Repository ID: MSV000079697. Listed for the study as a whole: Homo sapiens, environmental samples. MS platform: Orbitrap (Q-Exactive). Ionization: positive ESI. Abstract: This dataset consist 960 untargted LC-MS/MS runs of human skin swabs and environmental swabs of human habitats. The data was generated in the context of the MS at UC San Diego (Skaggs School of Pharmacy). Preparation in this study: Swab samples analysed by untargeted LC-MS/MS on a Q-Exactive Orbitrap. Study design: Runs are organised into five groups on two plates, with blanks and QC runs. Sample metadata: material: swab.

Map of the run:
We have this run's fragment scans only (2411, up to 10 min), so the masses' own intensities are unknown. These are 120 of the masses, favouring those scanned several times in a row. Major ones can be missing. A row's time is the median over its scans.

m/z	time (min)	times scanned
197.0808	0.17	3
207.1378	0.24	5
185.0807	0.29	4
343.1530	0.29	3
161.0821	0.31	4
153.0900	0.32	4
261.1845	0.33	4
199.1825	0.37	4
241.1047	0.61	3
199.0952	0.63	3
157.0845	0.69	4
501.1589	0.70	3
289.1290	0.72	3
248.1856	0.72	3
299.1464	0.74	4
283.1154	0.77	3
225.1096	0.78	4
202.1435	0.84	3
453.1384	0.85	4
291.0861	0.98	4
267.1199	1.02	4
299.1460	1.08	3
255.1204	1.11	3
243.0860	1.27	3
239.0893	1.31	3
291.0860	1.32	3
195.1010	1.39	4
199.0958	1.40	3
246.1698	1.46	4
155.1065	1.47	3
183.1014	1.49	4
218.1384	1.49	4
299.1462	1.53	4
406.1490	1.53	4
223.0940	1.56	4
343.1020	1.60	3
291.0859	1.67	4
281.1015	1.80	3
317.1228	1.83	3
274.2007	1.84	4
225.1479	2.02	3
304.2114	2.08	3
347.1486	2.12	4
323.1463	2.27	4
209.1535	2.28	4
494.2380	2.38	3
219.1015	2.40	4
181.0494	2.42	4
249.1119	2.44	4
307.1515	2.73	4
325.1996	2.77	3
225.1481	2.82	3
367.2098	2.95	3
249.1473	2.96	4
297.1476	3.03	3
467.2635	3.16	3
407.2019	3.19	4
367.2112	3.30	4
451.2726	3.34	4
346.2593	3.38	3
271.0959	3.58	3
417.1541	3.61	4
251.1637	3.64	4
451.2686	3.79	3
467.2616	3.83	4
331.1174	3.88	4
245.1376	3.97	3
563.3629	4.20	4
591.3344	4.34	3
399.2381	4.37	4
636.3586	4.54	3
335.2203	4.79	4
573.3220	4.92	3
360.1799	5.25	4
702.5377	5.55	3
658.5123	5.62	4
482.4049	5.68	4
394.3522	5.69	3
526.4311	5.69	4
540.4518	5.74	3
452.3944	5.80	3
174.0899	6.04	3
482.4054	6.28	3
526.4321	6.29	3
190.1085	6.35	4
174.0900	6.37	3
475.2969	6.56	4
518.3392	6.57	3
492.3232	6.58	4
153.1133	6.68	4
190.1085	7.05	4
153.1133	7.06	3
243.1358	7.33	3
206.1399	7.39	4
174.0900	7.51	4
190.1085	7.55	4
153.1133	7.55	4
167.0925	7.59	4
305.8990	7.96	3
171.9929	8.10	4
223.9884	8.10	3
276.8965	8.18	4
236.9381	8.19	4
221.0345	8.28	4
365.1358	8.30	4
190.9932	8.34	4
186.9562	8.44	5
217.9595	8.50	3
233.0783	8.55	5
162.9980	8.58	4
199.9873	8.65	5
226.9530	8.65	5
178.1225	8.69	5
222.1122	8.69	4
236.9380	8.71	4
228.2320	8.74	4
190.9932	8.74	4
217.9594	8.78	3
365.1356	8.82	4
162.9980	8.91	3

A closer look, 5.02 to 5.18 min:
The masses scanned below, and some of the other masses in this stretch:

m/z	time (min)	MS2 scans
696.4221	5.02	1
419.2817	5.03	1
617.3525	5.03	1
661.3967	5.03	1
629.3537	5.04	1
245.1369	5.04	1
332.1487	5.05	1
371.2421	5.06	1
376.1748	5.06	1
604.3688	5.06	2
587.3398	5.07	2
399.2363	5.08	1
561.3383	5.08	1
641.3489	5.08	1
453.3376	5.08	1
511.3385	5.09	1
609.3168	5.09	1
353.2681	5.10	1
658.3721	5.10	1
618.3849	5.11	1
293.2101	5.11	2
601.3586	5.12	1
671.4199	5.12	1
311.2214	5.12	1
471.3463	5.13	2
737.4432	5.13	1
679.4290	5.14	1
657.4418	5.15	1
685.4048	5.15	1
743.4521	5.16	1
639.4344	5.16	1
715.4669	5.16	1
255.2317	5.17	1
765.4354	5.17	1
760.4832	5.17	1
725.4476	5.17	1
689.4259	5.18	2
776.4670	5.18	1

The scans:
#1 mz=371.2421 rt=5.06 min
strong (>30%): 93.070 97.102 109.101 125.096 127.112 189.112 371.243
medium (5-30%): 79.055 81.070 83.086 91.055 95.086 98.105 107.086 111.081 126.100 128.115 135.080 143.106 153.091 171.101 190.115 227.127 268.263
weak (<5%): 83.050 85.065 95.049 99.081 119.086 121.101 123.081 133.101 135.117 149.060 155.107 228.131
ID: Likely formula C20H34O6 ([M+H]+, ion C20H35O6+). Confidence 0.82.
Fragment ions: 79.055 C6H7+; 81.070 C6H9+; 83.086 C6H11+; 85.065 C5H9O+; 91.055 C7H7+; 93.070 C7H9+; 95.049 C6H7O+; 95.086 C7H11+; 97.102 C7H13+; 107.086 C8H11+; 109.101 C8H13+; 111.081 C7H11O+; 127.112 C8H15O+; 143.106 C8H15O2+; 171.101 C9H15O3+; 189.112 C9H17O4+; 227.127 C12H19O4+; 371.243 C20H35O6+ (precursor)

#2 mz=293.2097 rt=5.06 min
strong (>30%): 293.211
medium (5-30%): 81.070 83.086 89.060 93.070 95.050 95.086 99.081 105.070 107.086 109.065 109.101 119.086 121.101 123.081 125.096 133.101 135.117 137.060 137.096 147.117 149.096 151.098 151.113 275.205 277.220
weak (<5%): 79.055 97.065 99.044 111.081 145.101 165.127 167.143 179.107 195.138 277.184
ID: Ion formula C18H29O3+; adduct and structure open. Confidence 1.00. Likely class: Fatty Acyls.
Fragment ions: 79.055 C6H7+; 81.070 C6H9+; 83.086 C6H11+; 93.070 C7H9+; 95.050 C6H7O+; 95.086 C7H11+; 97.065 C6H9O+; 99.044 C5H7O2+; 99.081 C6H11O+; 105.070 C8H9+; 107.086 C8H11+; 109.065 C7H9O+; 109.101 C8H13+; 111.081 C7H11O+; 119.086 C9H11+; 135.117 C10H15+; 137.060 C8H9O2+; 137.096 C9H13O+; 145.101 C11H13+; 147.117 C11H15+; 165.127 C11H17O+; 167.143 C11H19O+; 179.107 C11H15O2+; 195.138 C12H19O2+ (C6H10O lost); 293.211 C18H29O3+ (precursor)

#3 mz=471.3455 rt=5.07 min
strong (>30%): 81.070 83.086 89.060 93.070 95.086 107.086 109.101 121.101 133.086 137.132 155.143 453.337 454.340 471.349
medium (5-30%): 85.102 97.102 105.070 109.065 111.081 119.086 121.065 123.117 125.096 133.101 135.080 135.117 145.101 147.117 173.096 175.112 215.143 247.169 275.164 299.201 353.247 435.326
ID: Likely formula C30H46O4 ([M+H]+, ion C30H47O4+). Confidence 0.89.
Fragment ions: 81.070 C6H9+; 83.086 C6H11+; 85.102 C6H13+; 93.070 C7H9+; 95.086 C7H11+; 97.102 C7H13+; 105.070 C8H9+; 107.086 C8H11+; 109.065 C7H9O+; 109.101 C8H13+; 111.081 C7H11O+; 119.086 C9H11+; 121.065 C8H9O+; 123.117 C9H15+; 135.117 C10H15+; 137.132 C10H17+; 145.101 C11H13+; 147.117 C11H15+; 155.143 C10H19O+; 173.096 C12H13O+; 175.112 C12H15O+; 215.143 C15H19O+; 247.169 C16H23O2+; 275.164 C17H23O3+; 299.201 C20H27O2+; 353.247 C24H33O2+; 435.326 C30H43O2+ (2 H2O lost); 453.337 C30H45O3+ (H2O lost); 471.349 C30H47O4+ (precursor)

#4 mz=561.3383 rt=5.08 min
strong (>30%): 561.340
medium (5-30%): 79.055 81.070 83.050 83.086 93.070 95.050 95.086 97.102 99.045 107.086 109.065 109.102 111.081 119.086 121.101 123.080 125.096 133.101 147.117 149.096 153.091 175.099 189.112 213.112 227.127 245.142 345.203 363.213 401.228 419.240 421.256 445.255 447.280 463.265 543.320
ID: Likely formula C30H50O8 ([M+Na]+, ion C30H50NaO8+). A better scan would help confirm this. Confidence 0.81.
Fragment ions: 79.055 C6H7+; 81.070 C6H9+; 83.050 C5H7O+; 83.086 C6H11+; 93.070 C7H9+; 95.050 C6H7O+; 95.086 C7H11+; 97.102 C7H13+; 99.045 C5H7O2+; 107.086 C8H11+; 109.065 C7H9O+; 109.102 C8H13+; 111.081 C7H11O+; 119.086 C9H11+; 147.117 C11H15+; 189.112 C9H17O4+; 213.112 C11H17O4+; 227.127 C12H19O4+; 345.203 C19H30NaO4+; 419.240 C22H36NaO6+; 421.256 C22H38NaO6+; 445.255 C24H38NaO6+; 561.340 C30H50NaO8+ (precursor)

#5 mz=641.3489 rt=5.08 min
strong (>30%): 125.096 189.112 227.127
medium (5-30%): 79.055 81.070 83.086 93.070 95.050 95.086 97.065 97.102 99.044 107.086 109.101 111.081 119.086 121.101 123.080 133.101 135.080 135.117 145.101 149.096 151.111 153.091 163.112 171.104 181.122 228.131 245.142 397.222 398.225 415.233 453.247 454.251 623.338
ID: Precursor loses H2O to 623.338. Low-mass fragments fit 163.112 C11H15O+, 145.101 C11H13+, 135.117 C10H15+, 119.086 C9H11+, 111.081 C7H11O+, 109.101 C8H13+, 107.086 C8H11+, 99.044 C5H7O2+, 97.102 C7H13+, 97.065 C6H9O+, 95.086 C7H11+, 95.050 C6H7O+, 93.070 C7H9+, 83.086 C6H11+, 81.070 C6H9+, 79.055 C6H7+. Candidate ion formulas, none certain: C31H54NaO12+ 0.13. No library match.

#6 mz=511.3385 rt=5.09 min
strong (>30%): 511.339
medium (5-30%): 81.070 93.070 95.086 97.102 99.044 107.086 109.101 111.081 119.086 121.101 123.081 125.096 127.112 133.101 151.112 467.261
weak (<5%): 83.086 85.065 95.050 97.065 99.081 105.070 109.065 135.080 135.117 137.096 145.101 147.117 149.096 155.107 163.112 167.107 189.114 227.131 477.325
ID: Tentative composition C30H48NaO5+. Confidence 0.62.
Fragment ions: 81.070 C6H9+; 83.086 C6H11+; 85.065 C5H9O+; 93.070 C7H9+; 95.050 C6H7O+; 95.086 C7H11+; 97.065 C6H9O+; 97.102 C7H13+; 99.044 C5H7O2+; 99.081 C6H11O+; 105.070 C8H9+; 107.086 C8H11+; 109.065 C7H9O+; 109.101 C8H13+; 111.081 C7H11O+; 119.086 C9H11+; 127.112 C8H15O+; 135.117 C10H15+; 137.096 C9H13O+; 145.101 C11H13+; 147.117 C11H15+; 151.112 C10H15O+; 155.107 C9H15O2+; 163.112 C11H15O+; 167.107 C10H15O2+; 511.339 C30H48NaO5+ (precursor)

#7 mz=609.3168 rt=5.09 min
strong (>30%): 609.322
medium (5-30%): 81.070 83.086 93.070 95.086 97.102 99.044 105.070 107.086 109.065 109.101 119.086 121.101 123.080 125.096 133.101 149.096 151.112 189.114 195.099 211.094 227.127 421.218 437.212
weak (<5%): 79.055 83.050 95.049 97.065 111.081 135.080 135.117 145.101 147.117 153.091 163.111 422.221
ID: Low-mass fragments fit 151.112 C10H15O+, 147.117 C11H15+, 145.101 C11H13+, 135.117 C10H15+, 119.086 C9H11+, 111.081 C7H11O+, 109.101 C8H13+, 109.065 C7H9O+, 107.086 C8H11+, 105.070 C8H9+, 99.044 C5H7O2+, 97.102 C7H13+, 97.065 C6H9O+, 95.086 C7H11+, 95.049 C6H7O+, 93.070 C7H9+, 83.086 C6H11+, 83.050 C5H7O+, 81.070 C6H9+, 79.055 C6H7+. No confident formula. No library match.

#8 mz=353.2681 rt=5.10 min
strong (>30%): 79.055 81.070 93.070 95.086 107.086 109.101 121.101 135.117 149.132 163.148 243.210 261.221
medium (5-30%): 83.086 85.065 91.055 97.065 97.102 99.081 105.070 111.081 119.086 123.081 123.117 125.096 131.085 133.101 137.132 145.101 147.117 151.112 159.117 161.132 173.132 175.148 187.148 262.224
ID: A weak lead: MG 18:3, C21H36O4, [M+H]+. Confidence 0.56.
Fragment ions: 79.055 C6H7+; 81.070 C6H9+; 83.086 C6H11+; 85.065 C5H9O+; 91.055 C7H7+; 93.070 C7H9+; 95.086 C7H11+; 97.065 C6H9O+; 97.102 C7H13+; 99.081 C6H11O+; 105.070 C8H9+; 107.086 C8H11+; 109.101 C8H13+; 111.081 C7H11O+; 119.086 C9H11+; 123.117 C9H15+; 131.085 C10H11+; 135.117 C10H15+; 137.132 C10H17+; 145.101 C11H13+; 147.117 C11H15+; 149.132 C11H17+; 151.112 C10H15O+; 159.117 C12H15+; 161.132 C12H17+; 163.148 C12H19+; 173.132 C13H17+; 175.148 C13H19+; 187.148 C14H19+; 243.210 C18H27+; 261.221 C18H29O+ (C3H8O3 lost)

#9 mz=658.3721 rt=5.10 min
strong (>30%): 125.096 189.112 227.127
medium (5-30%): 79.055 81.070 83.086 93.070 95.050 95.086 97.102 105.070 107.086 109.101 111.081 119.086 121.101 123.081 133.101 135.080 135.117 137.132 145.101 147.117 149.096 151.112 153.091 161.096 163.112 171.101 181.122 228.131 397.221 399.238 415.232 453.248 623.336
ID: Precursor loses H2O + NH3 to 623.336. Low-mass fragments fit 151.112 C10H15O+, 147.117 C11H15+, 145.101 C11H13+, 137.132 C10H17+, 135.117 C10H15+, 119.086 C9H11+, 111.081 C7H11O+, 109.101 C8H13+, 107.086 C8H11+, 105.070 C8H9+, 97.102 C7H13+, 95.086 C7H11+, 95.050 C6H7O+, 93.070 C7H9+, 83.086 C6H11+, 81.070 C6H9+, 79.055 C6H7+. No confident formula. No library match.

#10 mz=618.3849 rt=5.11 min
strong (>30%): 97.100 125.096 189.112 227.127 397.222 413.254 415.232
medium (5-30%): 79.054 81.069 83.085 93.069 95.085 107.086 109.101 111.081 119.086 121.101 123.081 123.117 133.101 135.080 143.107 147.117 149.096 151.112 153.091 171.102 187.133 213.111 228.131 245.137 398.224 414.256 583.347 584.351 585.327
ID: Tentative composition C31H56NO11+.
Fragment ions: 79.054 C6H7+; 81.069 C6H9+; 83.085 C6H11+; 93.069 C7H9+; 95.085 C7H11+; 97.100 C7H13+; 107.086 C8H11+; 109.101 C8H13+; 111.081 C7H11O+; 119.086 C9H11+; 123.117 C9H15+; 143.107 C8H15O2+; 147.117 C11H15+; 151.112 C10H15O+; 171.102 C9H15O3+; 187.133 C10H19O3+; 189.112 C9H17O4+; 227.127 C12H19O4+; 397.222 C21H33O7+; 413.254 C22H37O7+; 415.232 C21H35O8+; 583.347 C31H51O10+ (H2O + NH3 lost)

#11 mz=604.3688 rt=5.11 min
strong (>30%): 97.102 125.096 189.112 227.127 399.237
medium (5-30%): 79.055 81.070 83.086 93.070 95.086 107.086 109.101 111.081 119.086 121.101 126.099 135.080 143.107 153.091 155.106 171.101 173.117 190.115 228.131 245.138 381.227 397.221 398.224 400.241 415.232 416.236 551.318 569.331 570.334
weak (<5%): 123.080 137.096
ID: Tentative composition C30H54NO11+.
Fragment ions: 79.055 C6H7+; 81.070 C6H9+; 83.086 C6H11+; 93.070 C7H9+; 95.086 C7H11+; 97.102 C7H13+; 107.086 C8H11+; 109.101 C8H13+; 111.081 C7H11O+; 119.086 C9H11+; 137.096 C9H13O+; 143.107 C8H15O2+; 155.106 C9H15O2+; 171.101 C9H15O3+; 173.117 C9H17O3+; 189.112 C9H17O4+; 227.127 C12H19O4+; 245.138 C12H21O5+; 381.227 C21H33O6+; 397.221 C21H33O7+; 399.237 C21H35O7+; 415.232 C21H35O8+; 569.331 C30H49O10+ (H2O + NH3 lost)

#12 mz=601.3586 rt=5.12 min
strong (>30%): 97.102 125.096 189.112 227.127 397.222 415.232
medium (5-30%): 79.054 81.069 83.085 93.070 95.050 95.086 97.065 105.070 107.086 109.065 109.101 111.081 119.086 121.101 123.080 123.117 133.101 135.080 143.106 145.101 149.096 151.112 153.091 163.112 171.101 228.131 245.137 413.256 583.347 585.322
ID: Tentative composition C31H53O11+. Another ion of the same compound would help confirm this. Confidence 0.90.
Fragment ions: 79.054 C6H7+; 81.069 C6H9+; 83.085 C6H11+; 93.070 C7H9+; 95.050 C6H7O+; 95.086 C7H11+; 97.065 C6H9O+; 97.102 C7H13+; 105.070 C8H9+; 107.086 C8H11+; 109.065 C7H9O+; 109.101 C8H13+; 111.081 C7H11O+; 119.086 C9H11+; 123.117 C9H15+; 143.106 C8H15O2+; 145.101 C11H13+; 151.112 C10H15O+; 163.112 C11H15O+; 171.101 C9H15O3+; 189.112 C9H17O4+; 227.127 C12H19O4+; 397.222 C21H33O7+; 415.232 C21H35O8+; 583.347 C31H51O10+ (H2O lost)

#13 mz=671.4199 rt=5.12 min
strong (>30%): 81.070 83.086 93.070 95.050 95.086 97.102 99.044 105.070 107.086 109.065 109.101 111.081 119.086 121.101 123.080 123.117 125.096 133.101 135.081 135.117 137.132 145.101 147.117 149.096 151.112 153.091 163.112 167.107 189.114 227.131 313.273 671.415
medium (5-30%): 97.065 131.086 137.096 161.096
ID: Low-mass fragments fit 163.112 C11H15O+, 151.112 C10H15O+, 147.117 C11H15+, 145.101 C11H13+, 137.132 C10H17+, 137.096 C9H13O+, 135.117 C10H15+, 131.086 C10H11+, 123.117 C9H15+, 119.086 C9H11+, 111.081 C7H11O+, 109.101 C8H13+, 109.065 C7H9O+, 107.086 C8H11+, 105.070 C8H9+, 99.044 C5H7O2+, 97.102 C7H13+, 97.065 C6H9O+, 95.086 C7H11+, 95.050 C6H7O+, 93.070 C7H9+, 83.086 C6H11+, 81.070 C6H9+. No confident formula. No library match.

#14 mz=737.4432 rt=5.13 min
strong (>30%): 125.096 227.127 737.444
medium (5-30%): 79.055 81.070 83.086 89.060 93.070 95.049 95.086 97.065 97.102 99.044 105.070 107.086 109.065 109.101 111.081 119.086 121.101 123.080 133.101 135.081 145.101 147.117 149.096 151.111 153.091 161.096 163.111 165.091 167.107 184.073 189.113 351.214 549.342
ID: Low-mass fragments fit 147.117 C11H15+, 145.101 C11H13+, 119.086 C9H11+, 111.081 C7H11O+, 109.101 C8H13+, 109.065 C7H9O+, 107.086 C8H11+, 105.070 C8H9+, 99.044 C5H7O2+, 97.102 C7H13+, 97.065 C6H9O+, 95.086 C7H11+, 95.049 C6H7O+, 93.070 C7H9+, 89.060 C4H9O2+, 83.086 C6H11+, 81.070 C6H9+, 79.055 C6H7+. Often a marker: 89.060 (polyethylene glycol unit); isomers are possible. No confident formula. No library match.

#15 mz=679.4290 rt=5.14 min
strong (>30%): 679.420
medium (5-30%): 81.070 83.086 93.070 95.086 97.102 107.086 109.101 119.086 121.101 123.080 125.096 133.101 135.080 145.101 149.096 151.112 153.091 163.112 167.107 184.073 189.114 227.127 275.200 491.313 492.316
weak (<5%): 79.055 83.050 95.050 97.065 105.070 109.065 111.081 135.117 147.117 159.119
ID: Low-mass fragments fit 163.112 C11H15O+, 151.112 C10H15O+, 147.117 C11H15+, 145.101 C11H13+, 135.117 C10H15+, 119.086 C9H11+, 111.081 C7H11O+, 109.101 C8H13+, 109.065 C7H9O+, 107.086 C8H11+, 105.070 C8H9+, 97.102 C7H13+, 97.065 C6H9O+, 95.086 C7H11+, 95.050 C6H7O+, 93.070 C7H9+, 83.086 C6H11+, 83.050 C5H7O+, 81.070 C6H9+, 79.055 C6H7+. No confident formula. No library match.

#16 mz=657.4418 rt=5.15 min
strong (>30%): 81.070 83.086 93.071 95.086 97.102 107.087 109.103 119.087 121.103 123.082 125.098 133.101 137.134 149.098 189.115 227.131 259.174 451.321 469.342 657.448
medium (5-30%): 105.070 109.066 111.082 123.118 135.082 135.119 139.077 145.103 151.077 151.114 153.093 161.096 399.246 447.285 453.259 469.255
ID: Low-mass fragments fit 105.070 C8H9+, 97.102 C7H13+, 95.086 C7H11+, 83.086 C6H11+, 81.070 C6H9+. No confident formula. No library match.

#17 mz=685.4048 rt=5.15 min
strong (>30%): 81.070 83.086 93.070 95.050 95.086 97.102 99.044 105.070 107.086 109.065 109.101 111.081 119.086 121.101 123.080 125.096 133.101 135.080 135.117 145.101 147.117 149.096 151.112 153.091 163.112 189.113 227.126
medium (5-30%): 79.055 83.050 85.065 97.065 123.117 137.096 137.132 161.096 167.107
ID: Low-mass fragments fit 163.112 C11H15O+, 151.112 C10H15O+, 147.117 C11H15+, 145.101 C11H13+, 137.132 C10H17+, 137.096 C9H13O+, 135.117 C10H15+, 123.117 C9H15+, 119.086 C9H11+, 111.081 C7H11O+, 109.101 C8H13+, 109.065 C7H9O+, 107.086 C8H11+, 105.070 C8H9+, 99.044 C5H7O2+, 97.102 C7H13+, 97.065 C6H9O+, 95.086 C7H11+, 95.050 C6H7O+, 93.070 C7H9+, 85.065 C5H9O+, 83.086 C6H11+, 83.050 C5H7O+, 81.070 C6H9+, 79.055 C6H7+. No confident formula. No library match.

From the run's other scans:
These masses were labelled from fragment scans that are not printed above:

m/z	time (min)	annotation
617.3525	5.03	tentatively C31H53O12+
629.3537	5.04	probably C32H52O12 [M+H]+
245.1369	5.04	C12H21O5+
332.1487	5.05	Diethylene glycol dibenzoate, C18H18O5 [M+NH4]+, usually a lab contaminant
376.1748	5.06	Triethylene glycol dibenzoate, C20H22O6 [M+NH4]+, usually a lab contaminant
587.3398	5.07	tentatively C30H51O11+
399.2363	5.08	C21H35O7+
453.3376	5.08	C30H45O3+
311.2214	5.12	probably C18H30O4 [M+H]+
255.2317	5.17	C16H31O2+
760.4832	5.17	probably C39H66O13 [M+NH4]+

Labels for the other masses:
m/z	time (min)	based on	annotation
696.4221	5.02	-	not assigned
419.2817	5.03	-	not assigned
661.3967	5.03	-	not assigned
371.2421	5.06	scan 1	probably C20H34O6 [M+H]+
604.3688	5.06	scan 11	tentatively C30H54NO11+
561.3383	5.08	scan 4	probably C30H50O8 [M+Na]+
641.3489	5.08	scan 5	not assigned
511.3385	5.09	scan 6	tentatively C30H48NaO5+
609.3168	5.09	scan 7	not assigned
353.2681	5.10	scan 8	tentatively MG 18:3, C21H36O4 [M+H]+
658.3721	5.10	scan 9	not assigned
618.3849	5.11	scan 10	tentatively C31H56NO11+
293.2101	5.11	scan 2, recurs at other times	C18H29O3+ (perhaps background, or a peak's tail)
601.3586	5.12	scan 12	tentatively C31H53O11+
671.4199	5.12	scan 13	not assigned
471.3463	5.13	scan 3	probably C30H46O4 [M+H]+
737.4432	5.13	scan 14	not assigned
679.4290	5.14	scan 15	not assigned
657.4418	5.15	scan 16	not assigned
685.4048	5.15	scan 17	not assigned
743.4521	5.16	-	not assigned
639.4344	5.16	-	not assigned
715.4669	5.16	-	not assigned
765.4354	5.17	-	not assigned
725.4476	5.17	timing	probably [M+H-H2O]+ of the molecule that gives 760.4832 (C39H66O13)
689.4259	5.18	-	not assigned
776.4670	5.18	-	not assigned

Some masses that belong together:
- At 5.17 min, 2 masses probably come from one molecule, C39H66O13: 760.4832 [M+NH4]+ and 725.4476 [M+H-H2O]+.